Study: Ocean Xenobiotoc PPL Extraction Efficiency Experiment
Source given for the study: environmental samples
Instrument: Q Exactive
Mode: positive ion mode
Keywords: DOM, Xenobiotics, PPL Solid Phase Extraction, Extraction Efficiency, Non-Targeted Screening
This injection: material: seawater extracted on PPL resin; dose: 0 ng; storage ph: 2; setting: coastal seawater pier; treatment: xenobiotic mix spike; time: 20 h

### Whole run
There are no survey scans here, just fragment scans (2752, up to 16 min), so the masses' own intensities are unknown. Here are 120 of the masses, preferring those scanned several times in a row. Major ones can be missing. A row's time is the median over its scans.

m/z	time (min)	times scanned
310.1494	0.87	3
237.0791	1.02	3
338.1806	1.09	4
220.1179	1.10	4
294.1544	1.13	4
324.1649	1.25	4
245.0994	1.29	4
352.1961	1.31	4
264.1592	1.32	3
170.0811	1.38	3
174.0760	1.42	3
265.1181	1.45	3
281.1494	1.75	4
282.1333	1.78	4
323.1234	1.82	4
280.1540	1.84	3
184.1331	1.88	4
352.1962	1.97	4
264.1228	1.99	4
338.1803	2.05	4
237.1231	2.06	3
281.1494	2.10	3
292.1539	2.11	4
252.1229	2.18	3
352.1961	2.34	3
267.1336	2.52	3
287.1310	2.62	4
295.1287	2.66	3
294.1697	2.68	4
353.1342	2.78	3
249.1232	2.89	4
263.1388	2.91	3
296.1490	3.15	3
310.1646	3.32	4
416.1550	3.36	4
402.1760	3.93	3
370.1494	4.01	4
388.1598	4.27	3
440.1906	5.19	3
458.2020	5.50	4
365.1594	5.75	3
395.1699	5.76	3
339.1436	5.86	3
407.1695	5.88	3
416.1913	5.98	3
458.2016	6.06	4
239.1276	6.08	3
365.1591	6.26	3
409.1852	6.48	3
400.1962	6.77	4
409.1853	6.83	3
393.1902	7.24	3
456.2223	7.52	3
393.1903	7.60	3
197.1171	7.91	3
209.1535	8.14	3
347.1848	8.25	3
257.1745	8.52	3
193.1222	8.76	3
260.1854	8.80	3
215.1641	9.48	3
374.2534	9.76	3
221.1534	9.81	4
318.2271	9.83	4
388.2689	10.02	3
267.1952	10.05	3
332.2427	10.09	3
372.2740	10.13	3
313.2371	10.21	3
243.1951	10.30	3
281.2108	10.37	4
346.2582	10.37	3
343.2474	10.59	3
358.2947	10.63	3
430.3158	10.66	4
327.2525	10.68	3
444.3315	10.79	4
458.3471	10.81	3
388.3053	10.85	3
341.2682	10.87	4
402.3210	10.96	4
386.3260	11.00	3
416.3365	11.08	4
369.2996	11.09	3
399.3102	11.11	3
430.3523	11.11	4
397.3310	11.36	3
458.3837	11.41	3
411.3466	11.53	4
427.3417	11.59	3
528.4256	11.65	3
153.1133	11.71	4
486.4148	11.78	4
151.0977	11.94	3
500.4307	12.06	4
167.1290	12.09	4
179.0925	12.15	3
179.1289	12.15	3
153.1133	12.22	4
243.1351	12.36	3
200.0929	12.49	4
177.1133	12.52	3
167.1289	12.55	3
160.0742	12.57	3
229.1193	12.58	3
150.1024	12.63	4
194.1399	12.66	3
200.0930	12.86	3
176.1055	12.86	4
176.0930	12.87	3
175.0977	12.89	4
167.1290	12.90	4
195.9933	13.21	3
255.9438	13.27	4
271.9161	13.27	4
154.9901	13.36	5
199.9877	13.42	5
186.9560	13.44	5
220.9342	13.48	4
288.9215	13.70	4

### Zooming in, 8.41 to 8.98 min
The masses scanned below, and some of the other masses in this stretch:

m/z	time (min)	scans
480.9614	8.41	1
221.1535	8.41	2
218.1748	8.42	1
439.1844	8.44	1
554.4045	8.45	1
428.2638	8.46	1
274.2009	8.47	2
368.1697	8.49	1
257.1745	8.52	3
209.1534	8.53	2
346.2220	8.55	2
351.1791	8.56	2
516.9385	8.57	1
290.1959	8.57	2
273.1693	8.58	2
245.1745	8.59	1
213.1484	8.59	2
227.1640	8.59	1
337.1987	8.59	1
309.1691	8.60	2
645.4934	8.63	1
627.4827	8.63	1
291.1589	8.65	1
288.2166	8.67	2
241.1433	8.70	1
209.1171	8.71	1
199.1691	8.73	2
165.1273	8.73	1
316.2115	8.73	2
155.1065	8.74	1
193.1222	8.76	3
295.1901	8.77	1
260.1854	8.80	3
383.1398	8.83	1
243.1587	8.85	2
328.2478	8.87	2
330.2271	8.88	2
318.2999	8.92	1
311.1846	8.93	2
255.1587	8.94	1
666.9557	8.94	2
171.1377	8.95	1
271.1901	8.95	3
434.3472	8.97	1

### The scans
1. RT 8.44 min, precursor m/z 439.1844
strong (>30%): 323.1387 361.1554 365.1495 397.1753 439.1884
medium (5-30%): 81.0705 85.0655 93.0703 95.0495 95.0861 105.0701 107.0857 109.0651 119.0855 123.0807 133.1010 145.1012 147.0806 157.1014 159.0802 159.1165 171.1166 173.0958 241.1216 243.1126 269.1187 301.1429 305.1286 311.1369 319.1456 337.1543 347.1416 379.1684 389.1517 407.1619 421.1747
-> Ion C24H27N2O6+, likely [M+H]+ of C24H26N2O6; structure open. (p = 0.89).
Peak assignments: 81.0705 C6H9+ | 85.0655 C5H9O+ | 93.0703 C7H9+ | 95.0495 C6H7O+ | 95.0861 C7H11+ | 105.0701 C8H9+ | 107.0857 C8H11+ | 109.0651 C7H9O+ | 119.0855 C9H11+ | 123.0807 C8H11O+ | 145.1012 C11H13+ | 147.0806 C10H11O+ | 157.1014 C12H13+ | 159.0802 C11H11O+ | 159.1165 C12H15+ | 171.1166 C13H15+ | 173.0958 C12H13O+ | 243.1126 C14H15N2O2+ (C10H12O4 lost) | 269.1187 C17H17O3+ (C7H10N2O3 lost) | 305.1286 C19H17N2O2+ (C5H10O4 lost) | 311.1369 C15H21NO6+• | 319.1456 C20H19N2O2+ (C4H8O4 lost) | 361.1554 C22H21N2O3+ (C2H6O3 lost) | 365.1495 C21H21N2O4+ (C3H6O2 lost) | 389.1517 C23H21N2O4+ | 407.1619 C23H23N2O5+ (CH4O lost) | 439.1884 C24H27N2O6+ (precursor)

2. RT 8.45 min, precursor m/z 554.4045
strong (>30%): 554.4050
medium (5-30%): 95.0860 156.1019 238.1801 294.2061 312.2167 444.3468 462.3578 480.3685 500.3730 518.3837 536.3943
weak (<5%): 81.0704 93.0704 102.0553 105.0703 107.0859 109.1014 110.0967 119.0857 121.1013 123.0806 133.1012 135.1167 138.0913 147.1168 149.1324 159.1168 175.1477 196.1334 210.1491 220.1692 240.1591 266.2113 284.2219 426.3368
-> Ion C31H56NO7+, likely [M+H]+ of C31H55NO7; structure open. (p = 0.89).
Peak assignments: 81.0704 C6H9+ | 93.0704 C7H9+ | 95.0860 C7H11+ | 102.0553 C4H8NO2+ | 105.0703 C8H9+ | 107.0859 C8H11+ | 109.1014 C8H13+ | 110.0967 C7H12N+ | 119.0857 C9H11+ | 121.1013 C9H13+ | 123.0806 C8H11O+ | 135.1167 C10H15+ | 138.0913 C8H12NO+ | 147.1168 C11H15+ | 149.1324 C11H17+ | 156.1019 C8H14NO2+ | 159.1168 C12H15+ | 175.1477 C13H19+ | 196.1334 C11H18NO2+ | 210.1491 C12H20NO2+ | 238.1801 C14H24NO2+ | 240.1591 C13H22NO3+ | 266.2113 C16H28NO2+ | 284.2219 C16H30NO3+ | 426.3368 C28H44NO2+ | 462.3578 C28H48NO4+ (C3H8O3 lost) | 480.3685 C28H50NO5+ (C3H6O2 lost) | 554.4050 C31H56NO7+ (precursor)

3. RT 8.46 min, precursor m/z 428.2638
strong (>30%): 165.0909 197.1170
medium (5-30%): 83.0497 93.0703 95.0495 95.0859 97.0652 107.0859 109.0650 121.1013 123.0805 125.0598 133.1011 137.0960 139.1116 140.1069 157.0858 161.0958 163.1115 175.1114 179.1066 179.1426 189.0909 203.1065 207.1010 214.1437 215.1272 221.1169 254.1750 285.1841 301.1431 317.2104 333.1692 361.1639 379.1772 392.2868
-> Ion C22H38NO7+, likely [M+H]+ of C22H37NO7; structure open. (p = 0.89).
Peak assignments: 83.0497 C5H7O+ | 93.0703 C7H9+ | 95.0495 C6H7O+ | 95.0859 C7H11+ | 97.0652 C6H9O+ | 107.0859 C8H11+ | 109.0650 C7H9O+ | 121.1013 C9H13+ | 123.0805 C8H11O+ | 125.0598 C7H9O2+ | 137.0960 C9H13O+ | 139.1116 C9H15O+ | 140.1069 C8H14NO+ | 157.0858 C8H13O3+ | 161.0958 C11H13O+ | 163.1115 C11H15O+ | 165.0909 C10H13O2+ | 175.1114 C12H15O+ | 179.1066 C11H15O2+ | 179.1426 C12H19O+ | 189.0909 C12H13O2+ | 197.1170 C11H17O3+ | 203.1065 C13H15O2+ | 214.1437 C11H20NO3+ | 221.1169 C13H17O3+ | 254.1750 C14H24NO3+ (C8H14O4 lost)

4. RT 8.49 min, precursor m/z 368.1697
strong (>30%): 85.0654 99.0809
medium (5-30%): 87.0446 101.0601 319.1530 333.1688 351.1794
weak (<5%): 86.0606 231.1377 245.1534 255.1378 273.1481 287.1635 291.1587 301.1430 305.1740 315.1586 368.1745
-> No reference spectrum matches. Formula: undetermined. By mass alone: 101.0601 C5H9O2+, 99.0809 C6H11O+, 87.0446 C4H7O2+, 85.0654 C5H9O+.

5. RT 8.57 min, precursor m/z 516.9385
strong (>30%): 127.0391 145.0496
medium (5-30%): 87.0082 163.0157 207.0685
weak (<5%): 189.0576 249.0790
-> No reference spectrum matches. Formula: undetermined. By mass alone: 127.0391 C6H7O3+, 87.0082 C3H3O3+.

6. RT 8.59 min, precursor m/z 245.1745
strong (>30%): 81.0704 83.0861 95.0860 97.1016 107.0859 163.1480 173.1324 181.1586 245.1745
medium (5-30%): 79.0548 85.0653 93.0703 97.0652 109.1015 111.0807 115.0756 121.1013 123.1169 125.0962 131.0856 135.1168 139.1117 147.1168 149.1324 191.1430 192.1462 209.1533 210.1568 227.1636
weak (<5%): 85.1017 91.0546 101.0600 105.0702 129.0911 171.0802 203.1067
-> [M+H]+ of C13H24O4; a weak lead is Brassylic acid, O=C(O)CCCCCCCCCCCC(=O)O or something close to it. (p = 0.62). Class: Fatty Acyls.
Peak assignments: 79.0548 C6H7+ | 81.0704 C6H9+ (C7H16O4 lost) | 83.0861 C6H11+ (C7H14O4 lost) | 85.0653 C5H9O+ (C8H16O3 lost) | 85.1017 C6H13+ (C7H12O4 lost) | 91.0546 C7H7+ | 93.0703 C7H9+ | 95.0860 C7H11+ (C6H14O4 lost) | 97.0652 C6H9O+ (C7H16O3 lost) | 97.1016 C7H13+ (C6H12O4 lost) | 101.0600 C5H9O2+ (C8H16O2 lost) | 107.0859 C8H11+ | 109.1015 C8H13+ (C5H12O4 lost) | 111.0807 C7H11O+ (C6H14O3 lost) | 115.0756 C6H11O2+ (C7H14O2 lost) | 121.1013 C9H13+ | 123.1169 C9H15+ (C4H10O4 lost) | 125.0962 C8H13O+ (C5H12O3 lost) | 129.0911 C7H13O2+ (C6H12O2 lost) | 131.0856 C10H11+ | 135.1168 C10H15+ | 139.1117 C9H15O+ (C4H10O3 lost) | 147.1168 C11H15+ | 149.1324 C11H17+ | 163.1480 C12H19+ | 173.1324 C13H17+ | 181.1586 C12H21O+ (CH2O2 + H2O lost) | 191.1430 C13H19O+ (3 H2O lost) | 209.1533 C13H21O2+ (2 H2O lost) | 245.1745 C13H25O4+ (precursor)

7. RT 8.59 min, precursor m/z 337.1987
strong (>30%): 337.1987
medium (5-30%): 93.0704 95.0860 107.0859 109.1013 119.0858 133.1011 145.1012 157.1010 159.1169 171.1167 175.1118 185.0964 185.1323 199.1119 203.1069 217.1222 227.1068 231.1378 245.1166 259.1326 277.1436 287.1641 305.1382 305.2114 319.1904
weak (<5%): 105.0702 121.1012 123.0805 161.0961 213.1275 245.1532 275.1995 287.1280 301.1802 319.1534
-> Ion C17H30NaO5+, likely [M+Na]+ of C17H30O5; structure open. (p = 0.84). Class: Fatty Acyls. Another ion of the same compound would help confirm this.
Peak assignments: 93.0704 C7H9+ | 95.0860 C7H11+ | 105.0702 C8H9+ | 107.0859 C8H11+ | 109.1013 C8H13+ | 119.0858 C9H11+ | 121.1012 C9H13+ | 123.0805 C8H11O+ | 145.1012 C11H13+ | 157.1010 C12H13+ | 159.1169 C12H15+ | 161.0961 C11H13O+ | 171.1167 C13H15+ | 175.1118 C12H15O+ | 185.0964 C13H13O+ | 185.1323 C14H17+ | 199.1119 C14H15O+ | 213.1275 C15H17O+ | 217.1222 C14H17O2+ | 231.1378 C15H19O2+ | 275.1995 C16H28NaO2+ (CH2O3 lost) | 337.1987 C17H30NaO5+ (precursor)

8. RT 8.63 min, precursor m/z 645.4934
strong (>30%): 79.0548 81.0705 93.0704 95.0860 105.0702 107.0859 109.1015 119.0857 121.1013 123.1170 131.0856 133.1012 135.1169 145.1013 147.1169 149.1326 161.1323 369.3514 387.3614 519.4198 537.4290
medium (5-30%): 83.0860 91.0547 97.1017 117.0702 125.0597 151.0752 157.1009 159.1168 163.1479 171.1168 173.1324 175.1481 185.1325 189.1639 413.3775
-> Ion formula probably C36H69O9+. Another ion of the same compound would help confirm this. (p = 0.77).
Peak assignments: 79.0548 C6H7+ | 81.0705 C6H9+ | 83.0860 C6H11+ | 91.0547 C7H7+ | 93.0704 C7H9+ | 95.0860 C7H11+ | 97.1017 C7H13+ | 105.0702 C8H9+ | 107.0859 C8H11+ | 109.1015 C8H13+ | 117.0702 C9H9+ | 119.0857 C9H11+ | 121.1013 C9H13+ | 123.1170 C9H15+ | 125.0597 C7H9O2+ | 131.0856 C10H11+ | 135.1169 C10H15+ | 145.1013 C11H13+ | 147.1169 C11H15+ | 149.1326 C11H17+ | 151.0752 C9H11O2+ | 157.1009 C12H13+ | 159.1168 C12H15+ | 161.1323 C12H17+ | 163.1479 C12H19+ | 171.1168 C13H15+ | 173.1324 C13H17+ | 175.1481 C13H19+ | 185.1325 C14H17+ | 189.1639 C14H21+

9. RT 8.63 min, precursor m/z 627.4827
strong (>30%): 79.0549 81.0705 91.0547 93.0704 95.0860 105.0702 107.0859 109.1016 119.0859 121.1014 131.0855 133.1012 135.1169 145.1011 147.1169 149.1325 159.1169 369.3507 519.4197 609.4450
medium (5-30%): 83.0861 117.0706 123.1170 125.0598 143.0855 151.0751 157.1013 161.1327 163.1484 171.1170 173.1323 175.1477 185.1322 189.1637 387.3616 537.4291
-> Ion C36H67O8+, likely [M+H]+ of C36H66O8; structure open. (p = 0.84).
Peak assignments: 79.0549 C6H7+ | 81.0705 C6H9+ | 83.0861 C6H11+ | 91.0547 C7H7+ | 93.0704 C7H9+ | 95.0860 C7H11+ | 105.0702 C8H9+ | 107.0859 C8H11+ | 109.1016 C8H13+ | 117.0706 C9H9+ | 119.0859 C9H11+ | 121.1014 C9H13+ | 123.1170 C9H15+ | 125.0598 C7H9O2+ | 131.0855 C10H11+ | 135.1169 C10H15+ | 143.0855 C11H11+ | 145.1011 C11H13+ | 147.1169 C11H15+ | 149.1325 C11H17+ | 151.0751 C9H11O2+ | 157.1013 C12H13+ | 159.1169 C12H15+ | 161.1327 C12H17+ | 163.1484 C12H19+ | 171.1170 C13H15+ | 173.1323 C13H17+ | 175.1477 C13H19+ | 185.1322 C14H17+ | 189.1637 C14H21+

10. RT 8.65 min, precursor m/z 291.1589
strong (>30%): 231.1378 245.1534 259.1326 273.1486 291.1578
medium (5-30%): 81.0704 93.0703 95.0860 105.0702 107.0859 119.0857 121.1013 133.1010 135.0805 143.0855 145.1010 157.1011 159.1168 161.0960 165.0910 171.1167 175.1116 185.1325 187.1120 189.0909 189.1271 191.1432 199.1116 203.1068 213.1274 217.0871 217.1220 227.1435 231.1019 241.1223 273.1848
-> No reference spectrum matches. Formula: undetermined. Precursor loses H2O to 273.1486, CH4O to 259.1326, CH2O2 to 245.1534, C2H4O2 to 231.1378. By mass alone: 159.1168 C12H15+, 143.0855 C11H11+, 135.0805 C9H11O+, 121.1013 C9H13+, 119.0857 C9H11+, 107.0859 C8H11+, 105.0702 C8H9+, 95.0860 C7H11+, 93.0703 C7H9+, 81.0704 C6H9+.

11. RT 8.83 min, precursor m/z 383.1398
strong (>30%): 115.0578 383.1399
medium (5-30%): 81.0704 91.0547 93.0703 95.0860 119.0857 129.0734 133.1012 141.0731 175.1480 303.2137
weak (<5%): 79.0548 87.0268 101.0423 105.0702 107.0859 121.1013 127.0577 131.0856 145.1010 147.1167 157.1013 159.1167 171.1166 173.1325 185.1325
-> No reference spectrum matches. Formula: undetermined. By mass alone: 119.0857 C9H11+, 95.0860 C7H11+, 93.0703 C7H9+, 91.0547 C7H7+, 81.0704 C6H9+.

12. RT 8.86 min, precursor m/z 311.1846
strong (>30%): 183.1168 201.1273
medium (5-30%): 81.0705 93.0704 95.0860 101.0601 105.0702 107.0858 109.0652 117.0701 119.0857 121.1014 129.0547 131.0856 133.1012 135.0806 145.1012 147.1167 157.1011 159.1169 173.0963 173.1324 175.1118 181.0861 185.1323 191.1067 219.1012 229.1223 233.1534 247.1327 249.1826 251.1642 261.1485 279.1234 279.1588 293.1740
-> Ion C17H27O5+, likely [M+H]+ of C17H26O5; structure open. (p = 0.74).
Peak assignments: 81.0705 C6H9+ | 93.0704 C7H9+ | 95.0860 C7H11+ | 101.0601 C5H9O2+ | 105.0702 C8H9+ | 107.0858 C8H11+ | 109.0652 C7H9O+ | 117.0701 C9H9+ (C8H18O5 lost) | 119.0857 C9H11+ (C8H16O5 lost) | 121.1014 C9H13+ (C8H14O5 lost) | 129.0547 C6H9O3+ (C11H18O2 lost) | 131.0856 C10H11+ (C7H16O5 lost) | 135.0806 C9H11O+ (C8H16O4 lost) | 145.1012 C11H13+ (C6H14O5 lost) | 147.1167 C11H15+ (C6H12O5 lost) | 157.1011 C12H13+ | 159.1169 C12H15+ (C5H12O5 lost) | 173.1324 C13H17+ (C4H10O5 lost) | 175.1118 C12H15O+ (C5H12O4 lost) | 181.0861 C10H13O3+ (C7H14O2 lost) | 183.1168 C14H15+ | 185.1323 C14H17+ | 191.1067 C12H15O2+ (C5H12O3 lost) | 201.1273 C14H17O+ | 229.1223 C15H17O2+ | 233.1534 C15H21O2+ (C2H6O3 lost) | 247.1327 C15H19O3+ | 251.1642 C15H23O3+ (C2H4O2 lost) | 261.1485 C16H21O3+

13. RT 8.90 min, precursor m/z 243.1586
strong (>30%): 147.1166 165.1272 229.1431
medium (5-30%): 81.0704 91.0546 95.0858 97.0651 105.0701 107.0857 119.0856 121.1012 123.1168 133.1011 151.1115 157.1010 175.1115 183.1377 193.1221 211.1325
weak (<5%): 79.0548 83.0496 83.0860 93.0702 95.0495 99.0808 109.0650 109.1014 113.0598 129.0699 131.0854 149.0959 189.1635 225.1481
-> A weak lead: FA 12:2;O2 methyl ester, C13H22O4, [M+H]+. (p = 0.55).
Peak assignments: 81.0704 C6H9+ (C7H14O4 lost) | 91.0546 C7H7+ | 93.0702 C7H9+ (C6H14O4 lost) | 95.0858 C7H11+ (C6H12O4 lost) | 97.0651 C6H9O+ (C7H14O3 lost) | 105.0701 C8H9+ | 107.0857 C8H11+ (C5H12O4 lost) | 119.0856 C9H11+ | 121.1012 C9H13+ (C4H10O4 lost) | 123.1168 C9H15+ (C4H8O4 lost) | 147.1166 C11H15+ | 151.1115 C10H15O+ (C3H8O3 lost) | 157.1010 C12H13+ | 165.1272 C11H17O+ (C2H6O3 lost) | 175.1115 C12H15O+ | 183.1377 C11H19O2+ (C2H4O2 lost) | 193.1221 C12H17O2+ | 211.1325 C12H19O3+ (CH4O lost) | 229.1431 C12H21O4+ (CH2 lost)

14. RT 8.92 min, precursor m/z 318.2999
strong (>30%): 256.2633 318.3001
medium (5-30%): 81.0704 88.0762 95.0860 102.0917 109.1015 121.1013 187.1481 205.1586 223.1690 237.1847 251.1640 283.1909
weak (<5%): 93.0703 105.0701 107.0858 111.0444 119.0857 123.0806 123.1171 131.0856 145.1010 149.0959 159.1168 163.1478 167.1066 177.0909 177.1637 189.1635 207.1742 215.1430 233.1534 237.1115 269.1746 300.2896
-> Ion formula C18H40NO3+; adduct and structure open. (p = 0.92).
Peak assignments: 81.0704 C6H9+ | 88.0762 C4H10NO+ | 93.0703 C7H9+ | 95.0860 C7H11+ | 102.0917 C5H12NO+ | 105.0701 C8H9+ | 107.0858 C8H11+ | 109.1015 C8H13+ | 119.0857 C9H11+ | 121.1013 C9H13+ | 123.0806 C8H11O+ | 123.1171 C9H15+ | 163.1478 C12H19+ | 256.2633 C16H34NO+ (C2H6O2 lost) | 318.3001 C18H40NO3+ (precursor)

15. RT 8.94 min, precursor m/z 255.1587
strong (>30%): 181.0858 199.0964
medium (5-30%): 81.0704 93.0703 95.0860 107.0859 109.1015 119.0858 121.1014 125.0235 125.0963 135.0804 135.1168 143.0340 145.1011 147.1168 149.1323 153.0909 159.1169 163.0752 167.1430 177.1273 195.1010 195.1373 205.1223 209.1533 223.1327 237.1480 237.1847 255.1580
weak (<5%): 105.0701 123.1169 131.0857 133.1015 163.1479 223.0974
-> Ion C14H23O4+, likely [M+H]+ of C14H22O4; structure open. (p = 0.97).
Peak assignments: 81.0704 C6H9+ (C8H14O4 lost) | 93.0703 C7H9+ (C7H14O4 lost) | 95.0860 C7H11+ (C7H12O4 lost) | 105.0701 C8H9+ (C6H14O4 lost) | 107.0859 C8H11+ (C6H12O4 lost) | 109.1015 C8H13+ (C6H10O4 lost) | 119.0858 C9H11+ (C5H12O4 lost) | 121.1014 C9H13+ (C5H10O4 lost) | 123.1169 C9H15+ (C5H8O4 lost) | 125.0235 C6H5O3+ (C8H18O lost) | 125.0963 C8H13O+ (C6H10O3 lost) | 131.0857 C10H11+ | 135.0804 C9H11O+ (C5H12O3 lost) | 135.1168 C10H15+ (C4H8O4 lost) | 143.0340 C6H7O4+ (C8H16 lost) | 145.1011 C11H13+ | 147.1168 C11H15+ (C3H8O4 lost) | 149.1323 C11H17+ (C3H6O4 lost) | 153.0909 C9H13O2+ (C5H10O2 lost) | 159.1169 C12H15+ | 163.1479 C12H19+ (C2H4O4 lost) | 167.1430 C11H19O+ (C3H4O3 lost) | 177.1273 C12H17O+ (C2H6O3 lost) | 181.0858 C10H13O3+ (C4H10O lost) | 199.0964 C10H15O4+ (C4H8 lost) | 205.1223 C13H17O2+ | 209.1533 C13H21O2+ (CH2O2 lost) | 223.1327 C13H19O3+ (CH4O lost) | 255.1580 C14H23O4+ (precursor)

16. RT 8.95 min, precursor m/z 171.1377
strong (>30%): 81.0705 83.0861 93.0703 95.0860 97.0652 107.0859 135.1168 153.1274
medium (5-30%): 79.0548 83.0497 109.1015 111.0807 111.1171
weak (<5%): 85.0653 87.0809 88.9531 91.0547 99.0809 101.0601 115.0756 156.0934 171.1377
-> Ion C10H19O2+, likely [M+H]+ of C10H18O2; structure open. (p = 0.97).
Peak assignments: 79.0548 C6H7+ | 81.0705 C6H9+ (C4H10O2 lost) | 83.0497 C5H7O+ (C5H12O lost) | 83.0861 C6H11+ (C4H8O2 lost) | 85.0653 C5H9O+ (C5H10O lost) | 93.0703 C7H9+ | 95.0860 C7H11+ (C3H8O2 lost) | 97.0652 C6H9O+ (C4H10O lost) | 107.0859 C8H11+ | 109.1015 C8H13+ (C2H6O2 lost) | 111.0807 C7H11O+ (C3H8O lost) | 111.1171 C8H15+ (C2H4O2 lost) | 115.0756 C6H11O2+ (C4H8 lost) | 135.1168 C10H15+ (2 H2O lost) | 153.1274 C10H17O+ (H2O lost) | 171.1377 C10H19O2+ (precursor)
Possible structures for C10H18O2 [M+H]+ (probability): 3-propan-2-ylheptane-2,6-dione, CC(=O)CCC(C(C)=O)C(C)C 0.11 | delta-Decalactone, CCCCCC1CCCC(=O)O1 0.08 | decane-2,9-dione, CC(=O)CCCCCCC(C)=O 0.04 | other 0.77

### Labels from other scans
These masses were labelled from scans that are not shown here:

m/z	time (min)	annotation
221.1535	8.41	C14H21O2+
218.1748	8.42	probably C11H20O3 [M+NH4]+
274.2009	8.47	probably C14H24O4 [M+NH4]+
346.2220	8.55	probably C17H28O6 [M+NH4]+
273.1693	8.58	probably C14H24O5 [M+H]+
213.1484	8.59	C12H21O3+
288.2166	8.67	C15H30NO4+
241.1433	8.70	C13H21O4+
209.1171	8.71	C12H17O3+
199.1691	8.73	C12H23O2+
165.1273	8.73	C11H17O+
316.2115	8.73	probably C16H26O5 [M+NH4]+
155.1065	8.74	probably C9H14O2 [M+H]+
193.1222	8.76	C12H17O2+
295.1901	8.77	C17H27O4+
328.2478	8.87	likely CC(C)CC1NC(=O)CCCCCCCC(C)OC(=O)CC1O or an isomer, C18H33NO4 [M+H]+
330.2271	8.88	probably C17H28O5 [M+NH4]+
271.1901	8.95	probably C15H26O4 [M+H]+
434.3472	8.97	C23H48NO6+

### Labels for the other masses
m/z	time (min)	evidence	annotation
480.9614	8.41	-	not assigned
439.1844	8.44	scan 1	probably C24H26N2O6 [M+H]+
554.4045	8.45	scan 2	probably C31H55NO7 [M+H]+
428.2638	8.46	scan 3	probably C22H37NO7 [M+H]+
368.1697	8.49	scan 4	not assigned
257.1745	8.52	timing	probably [M+H]+ of the molecule that gives 274.2009 (C14H24O4)
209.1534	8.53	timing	probably [M+H-2H2O]+ of the molecule that gives 245.1745 (tentatively Brassylic acid or an isomer), usually a lab contaminant
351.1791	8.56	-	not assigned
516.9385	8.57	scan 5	not assigned
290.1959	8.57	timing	probably [M+NH4]+ of the molecule that gives 273.1693 (C14H24O5)
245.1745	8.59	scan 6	tentatively Brassylic acid or an isomer, C13H24O4 [M+H]+, usually a lab contaminant
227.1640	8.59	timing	probably [M+H-H2O]+ of the molecule that gives 245.1745 (tentatively Brassylic acid or an isomer), usually a lab contaminant
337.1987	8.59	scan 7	probably C17H30O5 [M+Na]+
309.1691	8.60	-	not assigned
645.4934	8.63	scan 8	tentatively C36H69O9+
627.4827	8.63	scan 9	probably C36H66O8 [M+H]+
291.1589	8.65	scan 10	not assigned
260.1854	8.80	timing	probably [M+NH4]+ of the molecule that gives 243.1587 (tentatively FA 12:2;O2 methyl ester)
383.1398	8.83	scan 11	not assigned
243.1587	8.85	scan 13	tentatively FA 12:2;O2 methyl ester, C13H22O4 [M+H]+
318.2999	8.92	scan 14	C18H40NO3+
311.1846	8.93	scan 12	probably C17H26O5 [M+H]+
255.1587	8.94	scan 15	probably C14H22O4 [M+H]+
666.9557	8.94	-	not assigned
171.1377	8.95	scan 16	probably C10H18O2 [M+H]+

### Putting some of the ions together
- At 8.47 min, 2 masses probably come from one molecule, C14H24O4: 274.2009 [M+NH4]+ and 257.1745 [M+H]+.
- At 8.58 min, 2 masses probably come from one molecule, C14H24O5: 273.1693 [M+H]+ and 290.1959 [M+NH4]+.
- At 8.59 min, 3 masses probably come from one molecule, tentatively Brassylic acid or an isomer (C13H24O4), usually a lab contaminant: 245.1745 [M+H]+, 227.1640 [M+H-H2O]+ and 209.1534 [M+H-2H2O]+.
- At 8.85 min, 2 masses probably come from one molecule, tentatively FA 12:2;O2 methyl ester (C13H22O4): 243.1587 [M+H]+ and 260.1854 [M+NH4]+.